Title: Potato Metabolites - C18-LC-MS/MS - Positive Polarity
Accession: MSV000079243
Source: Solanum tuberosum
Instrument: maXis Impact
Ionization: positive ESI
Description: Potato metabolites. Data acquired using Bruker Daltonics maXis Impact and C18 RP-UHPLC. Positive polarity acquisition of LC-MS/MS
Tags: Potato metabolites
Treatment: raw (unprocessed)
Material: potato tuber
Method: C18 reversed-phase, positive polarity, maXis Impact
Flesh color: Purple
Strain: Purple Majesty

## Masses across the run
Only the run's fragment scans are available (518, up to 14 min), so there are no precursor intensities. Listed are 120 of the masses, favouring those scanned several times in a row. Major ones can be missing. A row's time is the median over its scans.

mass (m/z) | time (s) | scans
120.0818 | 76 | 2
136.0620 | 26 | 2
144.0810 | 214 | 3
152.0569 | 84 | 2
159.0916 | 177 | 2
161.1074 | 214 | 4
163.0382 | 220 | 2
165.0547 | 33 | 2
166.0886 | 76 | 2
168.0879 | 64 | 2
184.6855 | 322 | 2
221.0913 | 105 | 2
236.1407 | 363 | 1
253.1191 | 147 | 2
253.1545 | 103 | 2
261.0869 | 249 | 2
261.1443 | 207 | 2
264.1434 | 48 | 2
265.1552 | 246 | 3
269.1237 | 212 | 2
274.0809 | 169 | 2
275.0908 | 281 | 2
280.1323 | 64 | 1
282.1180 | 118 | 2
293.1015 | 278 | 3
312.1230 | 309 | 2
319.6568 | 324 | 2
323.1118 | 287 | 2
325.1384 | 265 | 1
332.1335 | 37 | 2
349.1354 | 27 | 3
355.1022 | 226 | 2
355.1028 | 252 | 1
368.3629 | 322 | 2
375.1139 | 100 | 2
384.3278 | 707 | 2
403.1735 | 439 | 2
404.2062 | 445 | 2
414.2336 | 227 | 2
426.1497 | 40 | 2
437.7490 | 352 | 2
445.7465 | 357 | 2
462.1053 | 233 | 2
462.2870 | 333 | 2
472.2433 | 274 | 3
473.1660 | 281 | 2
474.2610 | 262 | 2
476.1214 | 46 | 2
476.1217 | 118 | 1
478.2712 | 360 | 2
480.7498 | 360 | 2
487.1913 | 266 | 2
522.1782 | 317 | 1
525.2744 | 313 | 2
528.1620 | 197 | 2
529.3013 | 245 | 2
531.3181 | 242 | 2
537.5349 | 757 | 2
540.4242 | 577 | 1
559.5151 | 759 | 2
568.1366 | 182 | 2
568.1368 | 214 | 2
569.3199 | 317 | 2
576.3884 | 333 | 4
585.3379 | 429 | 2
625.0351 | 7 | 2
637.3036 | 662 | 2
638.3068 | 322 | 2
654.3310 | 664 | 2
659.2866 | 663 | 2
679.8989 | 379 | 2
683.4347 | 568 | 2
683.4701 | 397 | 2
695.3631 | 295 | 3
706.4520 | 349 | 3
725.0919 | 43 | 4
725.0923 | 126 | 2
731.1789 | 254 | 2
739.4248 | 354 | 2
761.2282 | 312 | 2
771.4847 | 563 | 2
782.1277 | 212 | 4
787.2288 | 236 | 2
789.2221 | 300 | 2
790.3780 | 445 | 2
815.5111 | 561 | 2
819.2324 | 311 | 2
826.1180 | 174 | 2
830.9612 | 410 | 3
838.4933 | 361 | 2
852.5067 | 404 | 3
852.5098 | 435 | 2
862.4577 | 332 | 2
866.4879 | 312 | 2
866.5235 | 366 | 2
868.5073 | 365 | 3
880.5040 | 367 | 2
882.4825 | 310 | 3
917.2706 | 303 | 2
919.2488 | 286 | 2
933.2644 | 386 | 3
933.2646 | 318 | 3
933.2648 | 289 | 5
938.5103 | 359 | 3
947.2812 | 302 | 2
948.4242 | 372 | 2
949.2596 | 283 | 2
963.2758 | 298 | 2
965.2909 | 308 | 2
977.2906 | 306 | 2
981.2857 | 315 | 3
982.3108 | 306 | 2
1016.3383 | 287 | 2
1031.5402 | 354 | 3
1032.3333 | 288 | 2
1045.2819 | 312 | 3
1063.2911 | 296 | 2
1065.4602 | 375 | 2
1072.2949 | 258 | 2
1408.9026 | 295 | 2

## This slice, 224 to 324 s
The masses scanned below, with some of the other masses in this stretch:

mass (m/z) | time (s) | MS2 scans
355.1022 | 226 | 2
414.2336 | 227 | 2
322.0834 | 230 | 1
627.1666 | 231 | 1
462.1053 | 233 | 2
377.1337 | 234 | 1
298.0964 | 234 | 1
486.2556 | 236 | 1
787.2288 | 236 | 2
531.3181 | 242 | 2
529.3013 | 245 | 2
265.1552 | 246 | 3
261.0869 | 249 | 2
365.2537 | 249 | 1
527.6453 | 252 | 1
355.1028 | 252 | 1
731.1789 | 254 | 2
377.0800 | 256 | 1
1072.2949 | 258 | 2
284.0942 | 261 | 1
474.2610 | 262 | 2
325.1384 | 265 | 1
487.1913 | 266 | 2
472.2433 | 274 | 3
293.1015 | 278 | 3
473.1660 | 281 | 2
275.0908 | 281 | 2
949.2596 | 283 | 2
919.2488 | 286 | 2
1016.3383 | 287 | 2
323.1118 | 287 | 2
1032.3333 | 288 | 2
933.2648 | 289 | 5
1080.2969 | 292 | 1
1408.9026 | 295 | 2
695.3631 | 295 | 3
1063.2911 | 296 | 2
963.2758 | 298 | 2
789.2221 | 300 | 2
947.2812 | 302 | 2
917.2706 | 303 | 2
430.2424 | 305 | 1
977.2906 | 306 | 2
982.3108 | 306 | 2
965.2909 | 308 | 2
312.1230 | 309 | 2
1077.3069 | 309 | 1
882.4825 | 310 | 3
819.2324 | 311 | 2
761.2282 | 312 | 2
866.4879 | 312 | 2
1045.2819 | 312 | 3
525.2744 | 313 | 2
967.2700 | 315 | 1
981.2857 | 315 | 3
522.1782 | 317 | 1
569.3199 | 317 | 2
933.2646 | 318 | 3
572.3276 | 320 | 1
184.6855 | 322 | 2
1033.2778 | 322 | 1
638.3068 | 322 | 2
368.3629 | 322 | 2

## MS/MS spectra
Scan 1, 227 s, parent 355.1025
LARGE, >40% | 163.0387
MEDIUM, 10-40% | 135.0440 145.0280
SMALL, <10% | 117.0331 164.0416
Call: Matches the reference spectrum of Chlorogenic Acid. Formula C16H18O9, ion [M+H]+, structure O(C(=O)C=Cc1ccc(O)c(O)c1)C1CC(O)(C(=O)O)CC(O)C1O. The spectrum does not separate it from Cryptochlorogenic acid (O=C(C=Cc1ccc(O)c(O)c1)OC1C(O)CC(O)(C(=O)O)CC1O).
Peak assignments: m/z 117.0331 C8H5O+; m/z 135.0440 C8H7O2+; m/z 145.0280 C9H5O2+; m/z 163.0387 C9H7O3+

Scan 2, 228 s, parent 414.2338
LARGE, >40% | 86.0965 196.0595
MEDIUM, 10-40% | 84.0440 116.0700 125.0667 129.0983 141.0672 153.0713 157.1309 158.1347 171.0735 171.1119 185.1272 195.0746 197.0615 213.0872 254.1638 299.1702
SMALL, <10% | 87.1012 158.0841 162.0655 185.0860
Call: C18H32N5O6+; most likely C18H31N5O6 as [M+H]+. No structure assigned. Estimated probability 0.95.
Structure candidates for C18H31N5O6 [M+H]+, most likely first: CC(C)CC(N)C(=O)NC(C)C(=O)NC(CC(N)=O)C(=O)N1CCCC1C(=O)O (in silico): 0.07; CCC(C)C(N)C(=O)NC(C)C(=O)NC(CC(N)=O)C(=O)N1CCCC1C(=O)O (in silico): 0.05; none of these: 0.88
Peak assignments: m/z 84.0440 C4H6NO+; m/z 86.0965 C5H12N+; m/z 116.0700 C5H10NO2+; m/z 162.0655 C8H8N3O+; m/z 171.1119 C8H15N2O2+; m/z 196.0595 C9H10NO4+; m/z 213.0872 C9H13N2O4+; m/z 254.1638 C16H20N3+; m/z 299.1702 C13H23N4O4+

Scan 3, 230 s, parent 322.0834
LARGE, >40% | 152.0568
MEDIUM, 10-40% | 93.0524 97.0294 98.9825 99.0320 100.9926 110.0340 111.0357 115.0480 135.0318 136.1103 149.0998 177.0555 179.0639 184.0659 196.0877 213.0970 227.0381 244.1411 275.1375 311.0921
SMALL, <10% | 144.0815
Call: Fragments with one fitting formula: 144.0815 C10H10N+, 110.0340 C4H4N3O+, 97.0294 C5H5O2+. No confident formula. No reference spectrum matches.

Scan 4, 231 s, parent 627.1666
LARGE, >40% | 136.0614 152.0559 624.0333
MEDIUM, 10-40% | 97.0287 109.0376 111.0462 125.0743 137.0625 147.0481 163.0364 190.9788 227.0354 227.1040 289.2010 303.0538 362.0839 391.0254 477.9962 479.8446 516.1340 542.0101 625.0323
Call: Best ion formula, uncertain: C21H28N10O11P+. Estimated probability 0.56.
Structure candidates for C21H27N10O11P [M+H]+, most likely first: COC1C(CO)OC(n2cnc3c(=O)[nH]c(N)nc32)C1OP(=O)(O)OCC1OC(n2cnc3c(N)ncnc32)C(O)C1O: 0.16; Nc1nc2c(ncn2C2OCC(O)(CCO)C2OP(=O)(O)OCC2OC(n3cnc4c(N)ncnc43)C(O)C2O)c(=O)[nH]1: 0.10; Nc1nc2c(ncn2C2OC(CO)C(O)C2OP(=O)(O)OCCC2OC(n3cnc4c(N)ncnc43)C(O)C2O)c(=O)[nH]1: 0.07; Nc1nc2c(ncn2C2OC(CO)(CO)CC2OP(=O)(O)OCC2OC(n3cnc4c(N)ncnc43)C(O)C2O)c(=O)[nH]1: 0.06; Nc1nc2c(ncn2C2OC(CCO)C(O)C2OP(=O)(O)OCC2OC(n3cnc4c(N)ncnc43)C(O)C2O)c(=O)[nH]1: 0.05; none of these: 0.56
Peak assignments: m/z 97.0287 C5H5O2+

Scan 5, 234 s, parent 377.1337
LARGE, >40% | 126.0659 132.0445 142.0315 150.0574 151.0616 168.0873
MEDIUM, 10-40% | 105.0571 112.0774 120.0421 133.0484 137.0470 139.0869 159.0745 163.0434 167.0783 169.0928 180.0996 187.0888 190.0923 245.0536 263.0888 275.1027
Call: No confident formula. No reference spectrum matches.

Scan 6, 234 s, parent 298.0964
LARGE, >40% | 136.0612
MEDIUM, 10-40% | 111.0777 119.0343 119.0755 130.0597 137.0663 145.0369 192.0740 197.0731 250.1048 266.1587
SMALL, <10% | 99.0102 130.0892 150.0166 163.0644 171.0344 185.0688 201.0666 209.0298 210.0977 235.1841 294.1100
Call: C11H16N5O3S+; most likely C11H15N5O3S as [M+H]+. No structure assigned. This scan alone may not settle the call. Estimated probability 0.71.
Structure candidates for C11H15N5O3S [M+H]+, most likely first: 5'-methylthioadenosine, CSCC1OC(n2cnc3c(N)ncnc32)C(O)C1O: 0.08; CC1(n2cnc3c(N)ncnc32)OC(CO)C(O)C1S: 0.03; CSC1C(O)C(CO)OC1n1cnc2c(N)ncnc21: 0.03; none of these: 0.86
Peak assignments: m/z 119.0343 C5H3N4+; m/z 130.0597 C4H8N3O2+; m/z 136.0612 C5H6N5+; m/z 163.0644 C4H11N4OS+; m/z 171.0344 C5H7N4OS+; m/z 197.0731 C9H13N2OS+; m/z 210.0977 C8H12N5O2+ loss of C3H4OS

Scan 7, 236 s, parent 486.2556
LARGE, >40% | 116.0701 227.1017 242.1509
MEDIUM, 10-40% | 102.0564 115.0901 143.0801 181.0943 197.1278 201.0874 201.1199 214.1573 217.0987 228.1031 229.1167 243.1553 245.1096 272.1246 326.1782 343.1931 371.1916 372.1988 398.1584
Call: Fragments with one fitting formula: 116.0701 C5H10NO2+. No confident formula. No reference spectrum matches.

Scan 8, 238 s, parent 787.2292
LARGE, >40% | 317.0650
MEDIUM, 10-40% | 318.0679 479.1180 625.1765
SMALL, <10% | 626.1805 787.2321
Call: Ion formula C34H43O21+; adduct and structure open. Estimated probability 1.00.
Structure candidates, most likely first: COc1cc(-c2oc3cc(OC4OC(COC5OC(C)C(O)C(O)C5O)C(O)C(O)C4O)cc(O)c3c(=O)c2OC2OC(CO)C(O)C(O)C2O)ccc1O as [M+H]+: 0.12; COc1cc(-c2oc3cc(OC4OC(CO)C(O)C(O)C4O)cc(O)c3c(=O)c2OC2OC(COC3OC(C)C(O)C(O)C3O)C(O)C(O)C2O)ccc1O as [M+H]+: 0.08; COc1ccc(-c2oc3cc(OC4OC(CO)C(O)C(O)C4O)cc(O)c3c(=O)c2OC2OC(COC3OC(C)C(O)C(O)C3O)C(O)C(O)C2O)cc1O as [M+H]+: 0.07; COc1cc(-c2[o+]c3cc(O)cc(OC4OC(CO)C(O)C(O)C4O)c3cc2OC2OC(COC3OC(C)C(O)C(O)C3O)C(O)C(O)C2O)cc(O)c1O as [M]+: 0.07; none of these: 0.66
Peak assignments: m/z 317.0650 C16H13O7+; m/z 479.1180 C22H23O12+; m/z 625.1765 C28H33O16+; m/z 787.2321 C34H43O21+ (precursor)

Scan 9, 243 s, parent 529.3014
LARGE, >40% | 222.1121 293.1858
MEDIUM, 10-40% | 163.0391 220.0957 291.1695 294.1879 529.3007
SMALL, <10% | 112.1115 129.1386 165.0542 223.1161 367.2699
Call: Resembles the [M+H]+ spectrum of Kukoamine A (O=C(CCc1ccc(O)c(O)c1)NCCCNCCCCNCCCNC(=O)CCc1ccc(O)c(O)c1, m/z 531.3177); the precursor differs by -H2. 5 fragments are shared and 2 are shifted. Ion C28H41N4O6+, neutral C28H40N4O6. The scaffold is a hypothesis.
Peak assignments: m/z 112.1115 C7H14N+; m/z 129.1386 C7H17N2+; m/z 163.0391 C9H7O3+; m/z 165.0542 C9H9O3+; m/z 220.0957 C12H14NO3+; m/z 222.1121 C12H16NO3+; m/z 291.1695 C16H23N2O3+; m/z 293.1858 C16H25N2O3+; m/z 529.3007 C28H41N4O6+ (precursor)

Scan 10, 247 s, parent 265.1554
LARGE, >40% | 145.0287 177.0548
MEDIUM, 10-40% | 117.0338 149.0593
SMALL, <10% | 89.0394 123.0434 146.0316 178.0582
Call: [M+H]+ of Feruloylputrescine (C14H20N2O3); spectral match. COc1cc(C=CC(=O)NCCCCN)ccc1O.
Peak assignments: m/z 89.0394 C7H5+; m/z 117.0338 C8H5O+; m/z 145.0287 C9H5O2+; m/z 149.0593 C9H9O2+ from *C=Cc1ccc(O)c(OC)c1; m/z 177.0548 C10H9O3+ feruloyl acylium

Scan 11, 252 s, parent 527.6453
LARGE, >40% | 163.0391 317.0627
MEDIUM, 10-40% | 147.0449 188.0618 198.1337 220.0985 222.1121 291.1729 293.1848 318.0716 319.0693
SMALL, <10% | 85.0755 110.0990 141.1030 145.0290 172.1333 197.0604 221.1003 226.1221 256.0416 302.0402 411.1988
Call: Fragments with one fitting formula: 141.1030 C7H13N2O+, 85.0755 C4H9N2+. No confident formula. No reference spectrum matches.

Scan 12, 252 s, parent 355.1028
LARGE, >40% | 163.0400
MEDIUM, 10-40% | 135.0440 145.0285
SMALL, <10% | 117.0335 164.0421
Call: Level 2: Chlorogenic Acid | C16H18O9 | [M+H]+ | O=C(C=Cc1ccc(O)c(O)c1)OC1CC(O)(C(=O)O)CC(O)C1O The isomer Cryptochlorogenic acid (O=C(C=Cc1ccc(O)c(O)c1)OC1C(O)CC(O)(C(=O)O)CC1O) fits about as well.
Peak assignments: m/z 117.0335 C8H5O+; m/z 135.0440 C8H7O2+; m/z 145.0285 C9H5O2+; m/z 163.0400 C9H7O3+

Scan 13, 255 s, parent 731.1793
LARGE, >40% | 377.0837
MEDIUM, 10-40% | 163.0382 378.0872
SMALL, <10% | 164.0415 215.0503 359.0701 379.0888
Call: Comes out with scan 12, and the two masses fit one molecule, C16H18O9, as [M+H]+ there and [2M+Na]+ here. That would make the ion C32H36NaO18+.
Peak assignments: m/z 163.0382 C9H7O3+

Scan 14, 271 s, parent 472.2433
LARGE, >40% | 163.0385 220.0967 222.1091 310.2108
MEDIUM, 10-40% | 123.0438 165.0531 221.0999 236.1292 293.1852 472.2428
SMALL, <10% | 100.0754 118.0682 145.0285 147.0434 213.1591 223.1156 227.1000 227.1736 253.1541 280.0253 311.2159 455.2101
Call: Ion formula C25H34N3O6+; adduct and structure open. Estimated probability 1.00. Likely class: Phenols.
Peak assignments: m/z 100.0754 C5H10NO+; m/z 123.0438 C7H7O2+; m/z 145.0285 C9H5O2+; m/z 147.0434 C9H7O2+; m/z 163.0385 C9H7O3+; m/z 213.1591 C11H21N2O2+; m/z 220.0967 C12H14NO3+; m/z 222.1091 C7H16N3O5+; m/z 227.1736 C12H23N2O2+; m/z 236.1292 C13H18NO3+; m/z 253.1541 C13H21N2O3+; m/z 293.1852 C16H25N2O3+; m/z 310.2108 C16H28N3O3+; m/z 472.2428 C25H34N3O6+ (precursor)

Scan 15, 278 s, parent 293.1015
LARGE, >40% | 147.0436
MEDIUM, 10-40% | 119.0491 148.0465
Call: Ion formula C15H17O6+; adduct and structure open. May be an in-source fragment. Estimated probability 0.99.
Peak assignments: m/z 119.0491 C8H7O+; m/z 147.0436 C9H7O2+

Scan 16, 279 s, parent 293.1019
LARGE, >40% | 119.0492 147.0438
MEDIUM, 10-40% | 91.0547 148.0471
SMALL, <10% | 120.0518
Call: Ion formula C15H17O6+; adduct and structure open. May be an in-source fragment. Estimated probability 0.99.
Peak assignments: m/z 91.0547 C7H7+; m/z 119.0492 C8H7O+; m/z 147.0438 C9H7O2+

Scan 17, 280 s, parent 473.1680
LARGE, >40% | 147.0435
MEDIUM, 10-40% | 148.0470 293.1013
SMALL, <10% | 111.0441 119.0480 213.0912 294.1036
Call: C21H29O12+; most likely C21H28O12 as [M+H]+. No structure assigned. Estimated probability 0.91.
Structure candidates for C21H28O12 [M+H]+, most likely first: CC1OC(OCC2OC(O)C(O)C(O)C2O)C(O)C(O)C1OC(=O)C=Cc1ccc(O)cc1 (in silico): 0.10; CC1OC(OCC2OC(O)C(O)C(O)C2O)C(OC(=O)C=Cc2ccc(O)cc2)C(O)C1O (in silico): 0.05; none of these: 0.85
Peak assignments: m/z 111.0441 C6H7O2+; m/z 119.0480 C8H7O+; m/z 147.0435 C9H7O2+; m/z 213.0912 C14H13O2+; m/z 293.1013 C15H17O6+

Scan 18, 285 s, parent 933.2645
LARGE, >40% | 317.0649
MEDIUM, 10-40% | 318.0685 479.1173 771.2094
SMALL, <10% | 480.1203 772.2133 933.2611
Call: [M]+ of Petunidin-3-coumaroyl rutinoside-5-glucoside (C43H49O23); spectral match. OC1C(Oc2cc3c(OC4OC(CO)C(O)C(O)C4O)cc(O)cc3[o+]c2-c2cc(O)c(O)c(OC)c2)OC(COC2OC(C)C(OC(=O)C=Cc3ccc(O)cc3)C(O)C2O)C(O)C1O No standard was run, so an isomer is possible.
Peak assignments: m/z 317.0649 C16H13O7+; m/z 479.1173 C22H23O12+; m/z 771.2094 C37H39O18+; m/z 933.2611 C43H49O23+ (precursor)

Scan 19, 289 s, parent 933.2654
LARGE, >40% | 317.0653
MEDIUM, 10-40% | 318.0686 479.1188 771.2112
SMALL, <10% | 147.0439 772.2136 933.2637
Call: Petunidin-3-coumaroyl rutinoside-5-glucoside, C43H49O23, [M]+, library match (level 2). SMILES Oc1cc(OC2OC(CO)C(O)C(O)C2O)c2cc(OC3OC(COC4OC(C)C(OC(=O)C=Cc5ccc(O)cc5)C(O)C4O)C(O)C(O)C3O)c(-c3cc(O)c(O)c(OC)c3)[o+]c2c1 Regioisomers cannot be ruled out by MS2.
Peak assignments: m/z 317.0653 C16H13O7+; m/z 479.1188 C22H23O12+; m/z 771.2112 C37H39O18+; m/z 933.2637 C43H49O23+ (precursor)

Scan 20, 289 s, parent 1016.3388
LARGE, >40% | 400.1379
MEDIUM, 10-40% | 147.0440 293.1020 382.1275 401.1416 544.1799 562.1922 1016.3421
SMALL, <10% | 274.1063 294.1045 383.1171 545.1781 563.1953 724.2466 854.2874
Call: Best ion formula, uncertain: C48H58NO23+. Estimated probability 0.73.
Peak assignments: m/z 147.0440 C9H7O2+; m/z 274.1063 C15H16NO4+; m/z 293.1020 C15H17O6+; m/z 382.1275 C21H20NO6+; m/z 383.1171 C14H23O12+; m/z 400.1379 C21H22NO7+; m/z 562.1922 C27H32NO12+; m/z 854.2874 C42H48NO18+; m/z 1016.3421 C48H58NO23+ (precursor)

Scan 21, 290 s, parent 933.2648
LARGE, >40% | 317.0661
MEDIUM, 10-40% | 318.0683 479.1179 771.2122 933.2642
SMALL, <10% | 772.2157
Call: C43H49O23, seen as [M]+. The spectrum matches Petunidin-3-coumaroyl rutinoside-5-glucoside, COc1cc(-c2[o+]c3cc(O)cc(OC4OC(CO)C(O)C(O)C4O)c3cc2OC2OC(COC3OC(C)C(OC(=O)C=Cc4ccc(O)cc4)C(O)C3O)C(O)C(O)C2O)cc(O)c1O (MSI level 2). A positional isomer or stereoisomer could give the same spectrum.
Peak assignments: m/z 317.0661 C16H13O7+; m/z 479.1179 C22H23O12+; m/z 771.2122 C37H39O18+; m/z 933.2642 C43H49O23+ (precursor)

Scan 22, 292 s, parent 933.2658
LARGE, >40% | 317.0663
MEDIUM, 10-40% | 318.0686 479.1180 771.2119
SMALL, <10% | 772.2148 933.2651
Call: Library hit: Petunidin-3-coumaroyl rutinoside-5-glucoside; C43H49O23; [M]+; COc1cc(-c2[o+]c3cc(O)cc(OC4OC(CO)C(O)C(O)C4O)c3cc2OC2OC(COC3OC(C)C(OC(=O)C=Cc4ccc(O)cc4)C(O)C3O)C(O)C(O)C2O)cc(O)c1O. No standard was run, so an isomer is possible.
Peak assignments: m/z 317.0663 C16H13O7+; m/z 479.1180 C22H23O12+; m/z 771.2119 C37H39O18+; m/z 933.2651 C43H49O23+ (precursor)

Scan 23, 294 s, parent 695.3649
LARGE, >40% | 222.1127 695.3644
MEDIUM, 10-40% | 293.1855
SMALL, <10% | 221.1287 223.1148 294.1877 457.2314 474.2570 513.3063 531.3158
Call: C37H51N4O9+; most likely C37H50N4O9 as [M+H]+. No structure assigned. Estimated probability 0.99.
Structure candidates for C37H50N4O9 [M+H]+, most likely first: NCCCN(CCCCN(CCCNC(=O)CCc1ccc(O)c(O)c1)C(=O)CCc1ccc(O)c(O)c1)C(=O)CCc1ccc(O)c(O)c1: 0.19; O=C(CCc1ccc(O)c(O)c1)NCCCNCCCCN(CCCNC(=O)CCc1ccc(O)c(O)c1)C(=O)CCc1ccc(O)c(O)c1 (in silico): 0.19; none of these: 0.62
Peak assignments: m/z 221.1287 C12H17N2O2+; m/z 222.1127 C12H16NO3+; m/z 293.1855 C16H25N2O3+; m/z 695.3644 C37H51N4O9+ (precursor)

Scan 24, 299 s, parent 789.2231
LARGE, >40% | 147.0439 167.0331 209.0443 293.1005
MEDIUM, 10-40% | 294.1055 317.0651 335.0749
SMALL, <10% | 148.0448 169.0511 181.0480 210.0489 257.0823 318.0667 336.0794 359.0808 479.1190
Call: C37H41O19+; most likely C37H40O19 as [M+H]+. No structure assigned. Estimated probability 0.98. Likely class: Flavonoids.
Peak assignments: m/z 147.0439 C9H7O2+; m/z 167.0331 C8H7O4+; m/z 181.0480 C9H9O4+; m/z 209.0443 C10H9O5+; m/z 257.0823 C15H13O4+; m/z 293.1005 C15H17O6+; m/z 317.0651 C16H13O7+; m/z 335.0749 C16H15O8+; m/z 359.0808 C11H19O13+; m/z 479.1190 C22H23O12+

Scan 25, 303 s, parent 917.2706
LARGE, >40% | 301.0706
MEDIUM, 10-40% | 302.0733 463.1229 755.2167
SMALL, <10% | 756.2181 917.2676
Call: Level 2: C43H49O22 | [M]+ | COc1cc(-c2[o+]c3cccc(OC4OC(CO)C(O)C(O)C4O)c3cc2OC2OC(COC3OC(C)C(OC(=O)C=Cc4ccc(O)cc4)C(O)C3O)C(O)C(O)C2O)cc(O)c1O Isomers are not excluded.
Peak assignments: m/z 301.0706 C16H13O6+; m/z 463.1229 C22H23O11+; m/z 755.2167 C37H39O17+; m/z 917.2676 C43H49O22+ (precursor)

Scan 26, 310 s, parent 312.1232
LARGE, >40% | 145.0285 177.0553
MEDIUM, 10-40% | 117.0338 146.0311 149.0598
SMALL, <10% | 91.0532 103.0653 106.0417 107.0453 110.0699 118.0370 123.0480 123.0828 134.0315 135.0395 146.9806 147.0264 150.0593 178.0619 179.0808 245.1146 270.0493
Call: Ion formula C18H18NO4+; adduct and structure open. Estimated probability 1.00. Likely class: Cinnamic acids and derivatives.
Peak assignments: m/z 91.0532 C7H7+; m/z 117.0338 C8H5O+; m/z 145.0285 C9H5O2+; m/z 149.0598 C9H9O2+; m/z 177.0553 C10H9O3+

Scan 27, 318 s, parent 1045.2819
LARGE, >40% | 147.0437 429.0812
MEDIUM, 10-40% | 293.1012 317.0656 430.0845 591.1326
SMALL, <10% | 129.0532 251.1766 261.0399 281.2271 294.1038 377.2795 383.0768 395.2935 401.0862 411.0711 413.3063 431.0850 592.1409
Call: Ion formula C48H53O26+; adduct and structure open. Estimated probability 0.99.
Peak assignments: m/z 129.0532 C6H9O3+; m/z 147.0437 C9H7O2+; m/z 261.0399 C13H9O6+; m/z 281.2271 C21H29+; m/z 293.1012 C15H17O6+; m/z 317.0656 C16H13O7+; m/z 383.0768 C20H15O8+; m/z 395.2935 C27H39O2+; m/z 401.0862 C20H17O9+; m/z 411.0711 C21H15O9+; m/z 413.3063 C27H41O3+; m/z 429.0812 C21H17O10+

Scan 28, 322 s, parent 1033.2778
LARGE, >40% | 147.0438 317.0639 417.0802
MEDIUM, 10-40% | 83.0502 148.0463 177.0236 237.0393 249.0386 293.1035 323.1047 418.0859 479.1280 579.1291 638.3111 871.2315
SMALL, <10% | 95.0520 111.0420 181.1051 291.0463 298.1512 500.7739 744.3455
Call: Best ion formula, uncertain: C45H54NaO26+. This ion alone may not settle the call. Estimated probability 0.75.
Peak assignments: m/z 83.0502 C5H7O+; m/z 111.0420 C4H8NaO2+; m/z 147.0438 C9H7O2+; m/z 237.0393 C11H9O6+; m/z 291.0463 C12H12NaO7+; m/z 293.1035 C15H17O6+

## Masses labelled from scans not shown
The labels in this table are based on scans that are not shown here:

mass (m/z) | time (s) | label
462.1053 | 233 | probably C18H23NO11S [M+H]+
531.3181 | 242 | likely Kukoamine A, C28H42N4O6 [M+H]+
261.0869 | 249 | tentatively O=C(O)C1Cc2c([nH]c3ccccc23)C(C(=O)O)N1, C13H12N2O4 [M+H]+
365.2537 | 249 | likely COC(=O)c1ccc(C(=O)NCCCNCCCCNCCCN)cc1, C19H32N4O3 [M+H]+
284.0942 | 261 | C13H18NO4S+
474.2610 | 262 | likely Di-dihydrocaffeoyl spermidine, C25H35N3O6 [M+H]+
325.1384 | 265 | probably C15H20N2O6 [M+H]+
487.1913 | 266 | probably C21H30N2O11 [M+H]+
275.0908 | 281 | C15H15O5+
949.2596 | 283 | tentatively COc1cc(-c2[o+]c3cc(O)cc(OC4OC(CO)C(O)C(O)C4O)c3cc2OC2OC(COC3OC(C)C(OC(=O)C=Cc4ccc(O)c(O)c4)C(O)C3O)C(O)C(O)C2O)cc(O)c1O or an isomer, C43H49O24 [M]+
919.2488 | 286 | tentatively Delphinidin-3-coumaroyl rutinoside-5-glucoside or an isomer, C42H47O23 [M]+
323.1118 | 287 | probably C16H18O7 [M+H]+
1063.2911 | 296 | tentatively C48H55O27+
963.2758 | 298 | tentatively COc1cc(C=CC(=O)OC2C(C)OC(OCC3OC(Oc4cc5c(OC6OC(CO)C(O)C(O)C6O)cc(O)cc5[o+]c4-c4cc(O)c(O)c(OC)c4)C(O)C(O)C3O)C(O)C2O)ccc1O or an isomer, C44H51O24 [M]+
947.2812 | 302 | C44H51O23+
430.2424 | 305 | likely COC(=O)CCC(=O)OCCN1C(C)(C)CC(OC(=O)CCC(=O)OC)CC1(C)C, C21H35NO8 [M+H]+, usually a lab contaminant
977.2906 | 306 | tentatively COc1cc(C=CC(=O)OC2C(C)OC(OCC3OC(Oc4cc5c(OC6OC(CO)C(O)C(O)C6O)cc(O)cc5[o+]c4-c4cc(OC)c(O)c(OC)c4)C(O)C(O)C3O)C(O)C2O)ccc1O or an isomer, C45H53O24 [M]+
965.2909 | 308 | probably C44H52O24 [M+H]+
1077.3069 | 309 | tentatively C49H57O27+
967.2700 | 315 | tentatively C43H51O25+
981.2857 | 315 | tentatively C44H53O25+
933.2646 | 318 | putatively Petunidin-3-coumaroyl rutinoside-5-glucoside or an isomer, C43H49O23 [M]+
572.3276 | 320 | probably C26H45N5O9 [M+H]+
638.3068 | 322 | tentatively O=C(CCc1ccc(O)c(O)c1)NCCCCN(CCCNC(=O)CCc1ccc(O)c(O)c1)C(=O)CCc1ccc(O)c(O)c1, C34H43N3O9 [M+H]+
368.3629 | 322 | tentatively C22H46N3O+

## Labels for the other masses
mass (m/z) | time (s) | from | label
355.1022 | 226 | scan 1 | putatively Chlorogenic Acid or an isomer, C16H18O9 [M+H]+
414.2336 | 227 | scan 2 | probably C18H31N5O6 [M+H]+
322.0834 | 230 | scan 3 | unknown
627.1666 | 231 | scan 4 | tentatively C21H28N10O11P+
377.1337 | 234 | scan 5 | unknown
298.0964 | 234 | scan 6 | probably C11H15N5O3S [M+H]+
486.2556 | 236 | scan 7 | unknown
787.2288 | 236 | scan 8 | C34H43O21+
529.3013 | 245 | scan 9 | probably C28H40N4O6 [M+H]+
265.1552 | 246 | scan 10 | putatively Feruloylputrescine, C14H20N2O3 [M+H]+
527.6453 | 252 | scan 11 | unknown
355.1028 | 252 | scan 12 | putatively Chlorogenic Acid or an isomer, C16H18O9 [M+H]+
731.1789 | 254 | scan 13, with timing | probably [2M+Na]+ of the molecule that gives 355.1028 (putatively Chlorogenic Acid or an isomer)
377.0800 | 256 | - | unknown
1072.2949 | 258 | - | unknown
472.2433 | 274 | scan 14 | C25H34N3O6+
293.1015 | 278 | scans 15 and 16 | C15H17O6+
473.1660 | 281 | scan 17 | probably C21H28O12 [M+H]+
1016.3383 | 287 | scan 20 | tentatively C48H58NO23+
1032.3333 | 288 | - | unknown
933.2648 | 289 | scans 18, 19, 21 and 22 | putatively Petunidin-3-coumaroyl rutinoside-5-glucoside or an isomer, C43H49O23 [M]+
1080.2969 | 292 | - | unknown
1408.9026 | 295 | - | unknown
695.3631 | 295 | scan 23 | probably C37H50N4O9 [M+H]+
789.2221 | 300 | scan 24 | probably C37H40O19 [M+H]+
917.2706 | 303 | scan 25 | putatively COc1cc(-c2[o+]c3cccc(OC4OC(CO)C(O)C(O)C4O)c3cc2OC2OC(COC3OC(C)C(OC(=O)C=Cc4ccc(O)cc4)C(O)C3O)C(O)C(O)C2O)cc(O)c1O or an isomer, C43H49O22 [M]+
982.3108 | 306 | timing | probably [M+NH4]+ of the molecule that gives 965.2909 (C44H52O24)
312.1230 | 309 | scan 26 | C18H18NO4+
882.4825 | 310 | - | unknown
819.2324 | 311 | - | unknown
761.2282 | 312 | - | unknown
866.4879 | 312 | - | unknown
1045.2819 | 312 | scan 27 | C48H53O26+
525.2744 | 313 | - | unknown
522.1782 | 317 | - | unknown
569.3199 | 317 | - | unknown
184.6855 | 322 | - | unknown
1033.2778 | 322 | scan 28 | tentatively C45H54NaO26+

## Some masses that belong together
- At 252 s, 2 masses probably come from one molecule, putatively Chlorogenic Acid or an isomer (C16H18O9): 355.1028 [M+H]+ and 731.1789 [2M+Na]+.
- At 308 s, 2 masses probably come from one molecule, C44H52O24: 965.2909 [M+H]+ and 982.3108 [M+NH4]+.